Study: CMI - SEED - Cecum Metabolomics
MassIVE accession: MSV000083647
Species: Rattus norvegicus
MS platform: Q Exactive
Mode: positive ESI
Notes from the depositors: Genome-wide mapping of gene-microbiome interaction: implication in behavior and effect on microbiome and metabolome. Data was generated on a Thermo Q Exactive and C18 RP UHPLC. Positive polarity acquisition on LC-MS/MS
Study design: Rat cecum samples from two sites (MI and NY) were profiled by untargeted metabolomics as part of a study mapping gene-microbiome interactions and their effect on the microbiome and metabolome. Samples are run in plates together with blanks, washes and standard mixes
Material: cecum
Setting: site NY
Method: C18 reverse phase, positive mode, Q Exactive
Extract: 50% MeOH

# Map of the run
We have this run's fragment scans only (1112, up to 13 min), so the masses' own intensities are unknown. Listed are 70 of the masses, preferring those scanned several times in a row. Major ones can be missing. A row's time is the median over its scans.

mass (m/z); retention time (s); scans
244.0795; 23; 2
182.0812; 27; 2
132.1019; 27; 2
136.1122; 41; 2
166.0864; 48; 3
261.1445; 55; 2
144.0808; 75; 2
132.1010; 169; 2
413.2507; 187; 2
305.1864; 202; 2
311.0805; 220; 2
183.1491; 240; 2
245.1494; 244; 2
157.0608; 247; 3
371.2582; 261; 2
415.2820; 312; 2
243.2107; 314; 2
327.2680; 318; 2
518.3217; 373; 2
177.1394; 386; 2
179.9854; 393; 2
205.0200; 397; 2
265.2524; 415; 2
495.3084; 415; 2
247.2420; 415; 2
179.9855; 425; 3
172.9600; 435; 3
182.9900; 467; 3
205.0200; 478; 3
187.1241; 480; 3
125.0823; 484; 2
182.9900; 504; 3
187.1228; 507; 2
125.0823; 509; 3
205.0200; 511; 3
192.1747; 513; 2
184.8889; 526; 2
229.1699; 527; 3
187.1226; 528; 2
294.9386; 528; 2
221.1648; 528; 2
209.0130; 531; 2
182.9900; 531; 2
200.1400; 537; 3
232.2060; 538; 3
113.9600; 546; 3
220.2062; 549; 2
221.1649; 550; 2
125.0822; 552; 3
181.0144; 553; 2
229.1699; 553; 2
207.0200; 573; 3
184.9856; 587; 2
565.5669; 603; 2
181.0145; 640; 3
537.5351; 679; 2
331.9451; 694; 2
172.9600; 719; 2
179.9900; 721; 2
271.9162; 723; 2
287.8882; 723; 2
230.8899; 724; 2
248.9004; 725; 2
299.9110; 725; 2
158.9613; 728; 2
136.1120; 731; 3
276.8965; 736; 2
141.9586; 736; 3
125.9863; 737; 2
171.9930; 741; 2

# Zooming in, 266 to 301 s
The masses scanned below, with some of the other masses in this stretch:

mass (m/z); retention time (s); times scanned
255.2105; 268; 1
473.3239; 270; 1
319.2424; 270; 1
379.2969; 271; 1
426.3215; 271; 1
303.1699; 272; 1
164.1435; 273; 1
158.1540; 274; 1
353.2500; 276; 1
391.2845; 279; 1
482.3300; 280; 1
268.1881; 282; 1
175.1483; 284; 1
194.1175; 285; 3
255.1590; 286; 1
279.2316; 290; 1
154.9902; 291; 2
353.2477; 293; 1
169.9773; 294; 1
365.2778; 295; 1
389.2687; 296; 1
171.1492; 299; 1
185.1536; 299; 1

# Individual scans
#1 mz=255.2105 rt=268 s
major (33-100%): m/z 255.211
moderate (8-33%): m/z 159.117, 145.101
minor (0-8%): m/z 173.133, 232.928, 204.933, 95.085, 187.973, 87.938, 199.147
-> Tentative composition C19H27+.
Assigned peaks:
- 255.211: C19H27+ (precursor)
- 173.133: C13H17+ (C6H10 lost)
- 159.117: C12H15+ (C7H12 lost)
- 145.101: C11H13+ (C8H14 lost)
- 95.085: C7H11+ (C12H16 lost)

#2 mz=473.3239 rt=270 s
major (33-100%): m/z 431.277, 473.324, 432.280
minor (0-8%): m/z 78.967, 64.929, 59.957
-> Likely formula C27H46O5 ([M+Na]+, ion C27H46NaO5+).
Possible structures for C27H46O5 [M+Na]+ (probability):
- CC(C)OC(=O)CCC(C)C1CCC2C3C(O)CC4CC(O)CCC4(C)C3CC(O)C12C 0.33
- CCCCCCCC1(CCC2CCC(O)C2CC=CCCCC(=O)OC(C)C)OC=CO1 (in silico) 0.04
- something else 0.63
Assigned peaks:
- 473.324: C27H46NaO5+ (precursor)
- 431.277: C24H40NaO5+ (C3H6 lost)

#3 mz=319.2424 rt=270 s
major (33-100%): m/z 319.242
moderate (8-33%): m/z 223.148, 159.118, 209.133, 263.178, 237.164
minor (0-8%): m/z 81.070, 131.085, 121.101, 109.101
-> Tentative composition C24H31+.
Assigned peaks:
- 319.242: C24H31+ (precursor)
- 237.164: C18H21+ (C6H10 lost)
- 223.148: C17H19+ (C7H12 lost)
- 209.133: C16H17+ (C8H14 lost)
- 159.118: C12H15+ (C12H16 lost)
- 131.085: C10H11+ (C14H20 lost)
- 121.101: C9H13+ (C15H18 lost)
- 109.101: C8H13+
- 81.070: C6H9+

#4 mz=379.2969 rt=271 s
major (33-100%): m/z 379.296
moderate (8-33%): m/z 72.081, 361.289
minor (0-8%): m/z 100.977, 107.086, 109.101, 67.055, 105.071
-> Tentative composition C22H39N2O3+. A better scan would help confirm this.
Assigned peaks:
- 379.296: C22H39N2O3+ (precursor)
- 109.101: C8H13+
- 107.086: C8H11+
- 105.071: C8H9+
- 72.081: C4H10N+
- 67.055: C5H7+

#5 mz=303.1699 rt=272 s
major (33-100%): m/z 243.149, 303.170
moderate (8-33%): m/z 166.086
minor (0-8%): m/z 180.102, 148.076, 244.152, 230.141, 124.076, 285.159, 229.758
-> [M+H]+ of C17H22N2O3; a weak lead is CCC1=C(C)C(=O)NC1=Cc1[nH]c(C)c(CCC(=O)O)c1C or something close to it. Class: Tetrapyrroles and derivatives.
Possible structures for C17H22N2O3 [M+H]+ (probability):
- CCC1=C(C)C(=O)NC1=Cc1[nH]c(C)c(CCC(=O)O)c1C 0.29
- CCC1=C(CC)C(=Cc2[nH]cc(CCC(=O)O)c2C)NC1=O 0.05
- CCC1=C(C)C(=O)NC1=Cc1cc(C)c(CCCC(=O)O)[nH]1 0.04
- something else 0.62
Assigned peaks:
- 303.170: C17H23N2O3+ (precursor)
- 243.149: C15H19N2O+ (C2H4O2 lost)
- 180.102: C10H14NO2+ (C7H9NO lost)
- 166.086: C9H12NO2+ (C8H11NO lost)
- 148.076: C9H10NO+ (C8H13NO2 lost)

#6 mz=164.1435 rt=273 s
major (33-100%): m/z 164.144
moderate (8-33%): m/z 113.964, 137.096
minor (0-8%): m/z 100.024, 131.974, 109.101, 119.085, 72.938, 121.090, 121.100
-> Composition C11H18N+; not identified further. Another ion of the same compound would help confirm this.

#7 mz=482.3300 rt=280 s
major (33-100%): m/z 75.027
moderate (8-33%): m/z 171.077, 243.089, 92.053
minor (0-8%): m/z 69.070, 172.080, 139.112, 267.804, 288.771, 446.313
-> Tentatively CSCCNC(=O)CCC(C)C1CCC2C3C(O)C(O)C4CC(O)CCC4(C)C3CCC12C (C27H47NO4S, [M+H]+). Class: Steroids and steroid derivatives.
Possible structures for C27H47NO4S [M+H]+ (probability):
- CSCCNC(=O)CCC(C)C1CCC2C3C(O)C(O)C4CC(O)CCC4(C)C3CCC12C 0.59
- CSCCNC(=O)CCC(C)C1CCC2C3C(O)CC4CC(O)CCC4(C)C3CC(O)C12C 0.20
- something else 0.21
Assigned peaks:
- 139.112: C9H15O+
- 92.053: C3H10NS+
- 75.027: C3H7S+
- 69.070: C5H9+

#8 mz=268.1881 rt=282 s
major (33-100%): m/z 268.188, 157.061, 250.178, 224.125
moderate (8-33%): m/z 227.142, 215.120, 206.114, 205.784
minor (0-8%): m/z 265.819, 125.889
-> Tentative composition C13H27NNaO3+. A better scan would help confirm this.

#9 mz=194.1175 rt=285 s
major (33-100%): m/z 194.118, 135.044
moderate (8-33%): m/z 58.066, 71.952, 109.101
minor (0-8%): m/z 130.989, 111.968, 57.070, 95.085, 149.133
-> Likely formula C11H16NO2 ([M]+, ion C11H16NO2+).
Possible structures for C11H16NO2 [M]+ (probability):
- (4-carboxyphenyl)methyl-trimethylazanium, C[N+](C)(C)Cc1ccc(C(=O)O)cc1 0.46
- something else 0.54
Assigned peaks:
- 194.118: C11H16NO2+ (precursor)
- 135.044: C8H7O2+ (C3H9N lost)
- 109.101: C8H13+ (C3H3NO2 lost)
- 95.085: C7H11+ (C4H5NO2 lost)
- 58.066: C3H8N+ (C8H8O2 lost)
- 57.070: C4H9+ (C7H7NO2 lost)

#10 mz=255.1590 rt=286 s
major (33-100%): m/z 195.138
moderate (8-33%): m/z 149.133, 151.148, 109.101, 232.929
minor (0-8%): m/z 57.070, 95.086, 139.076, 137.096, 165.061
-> Likely formula C14H22O4 ([M+H]+, ion C14H23O4+).
Assigned peaks:
- 195.138: C12H19O2+ (C2H4O2 lost)
- 151.148: C11H19+ (C3H4O4 lost)
- 149.133: C11H17+ (C3H6O4 lost)
- 139.076: C8H11O2+ (C6H12O2 lost)
- 137.096: C9H13O+ (C5H10O3 lost)
- 109.101: C8H13+ (C6H10O4 lost)
- 95.086: C7H11+ (C7H12O4 lost)
- 57.070: C4H9+ (C10H14O4 lost)

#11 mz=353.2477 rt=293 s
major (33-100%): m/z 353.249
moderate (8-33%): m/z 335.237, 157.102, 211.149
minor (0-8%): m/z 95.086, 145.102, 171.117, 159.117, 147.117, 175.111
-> Likely formula C24H36O4 ([M+H-2H2O]+, ion C24H33O2+). Class: Steroids and steroid derivatives.
Assigned peaks:
- 353.249: C24H33O2+ (precursor)
- 335.237: C24H31O+ (H2O lost)
- 211.149: C16H19+ (C8H14O2 lost)
- 175.111: C12H15O+ (C12H18O lost)
- 171.117: C13H15+ (C11H18O2 lost)
- 159.117: C12H15+ (C12H18O2 lost)
- 157.102: C12H13+ (C12H20O2 lost)
- 147.117: C11H15+
- 145.102: C11H13+
- 95.086: C7H11+

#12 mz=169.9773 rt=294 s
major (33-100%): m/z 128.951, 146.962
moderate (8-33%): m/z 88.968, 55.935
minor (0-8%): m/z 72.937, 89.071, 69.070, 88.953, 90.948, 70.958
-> Likely inorganic or metal-containing ion.

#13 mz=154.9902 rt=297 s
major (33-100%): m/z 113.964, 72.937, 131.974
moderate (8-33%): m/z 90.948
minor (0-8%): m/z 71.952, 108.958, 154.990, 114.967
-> Likely inorganic or metal-containing ion.

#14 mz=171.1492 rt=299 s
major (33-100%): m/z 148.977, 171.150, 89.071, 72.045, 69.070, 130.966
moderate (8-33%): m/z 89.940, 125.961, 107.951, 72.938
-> Tentative composition C9H19N2O+.

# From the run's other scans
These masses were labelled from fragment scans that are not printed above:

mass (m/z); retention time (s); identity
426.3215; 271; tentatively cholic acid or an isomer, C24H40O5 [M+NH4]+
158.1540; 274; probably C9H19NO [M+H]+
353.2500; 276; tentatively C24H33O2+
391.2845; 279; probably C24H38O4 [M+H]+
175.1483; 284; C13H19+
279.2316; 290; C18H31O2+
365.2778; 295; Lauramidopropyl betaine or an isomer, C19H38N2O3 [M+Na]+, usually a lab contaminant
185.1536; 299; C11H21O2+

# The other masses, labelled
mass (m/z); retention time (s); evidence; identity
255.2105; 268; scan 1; tentatively C19H27+
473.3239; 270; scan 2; probably C27H46O5 [M+Na]+
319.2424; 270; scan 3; tentatively C24H31+
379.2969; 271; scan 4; tentatively C22H39N2O3+
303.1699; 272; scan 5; tentatively CCC1=C(C)C(=O)NC1=Cc1[nH]c(C)c(CCC(=O)O)c1C or an isomer, C17H22N2O3 [M+H]+
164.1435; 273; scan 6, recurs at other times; probably C11H18N+ (perhaps background, or a peak's tail)
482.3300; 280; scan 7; tentatively CSCCNC(=O)CCC(C)C1CCC2C3C(O)C(O)C4CC(O)CCC4(C)C3CCC12C, C27H47NO4S [M+H]+
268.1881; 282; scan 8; tentatively C13H27NNaO3+
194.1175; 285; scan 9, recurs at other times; probably C11H16NO2 [M]+ (perhaps background, or a peak's tail)
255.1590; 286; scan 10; probably C14H22O4 [M+H]+
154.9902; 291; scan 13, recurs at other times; probably an inorganic or metal-containing ion (perhaps background, or a peak's tail)
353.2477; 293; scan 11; probably C24H36O4 [M+H-2H2O]+
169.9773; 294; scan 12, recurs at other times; probably an inorganic or metal-containing ion (perhaps background, or a peak's tail)
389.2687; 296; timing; probably [M+H]+ of the molecule that gives 353.2477 (C24H36O4)
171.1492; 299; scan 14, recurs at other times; tentatively C9H19N2O+ (perhaps background, or a peak's tail)

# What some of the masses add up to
- At 293 s, 2 masses probably come from one molecule, C24H36O4: 353.2477 [M+H-2H2O]+ and 389.2687 [M+H]+.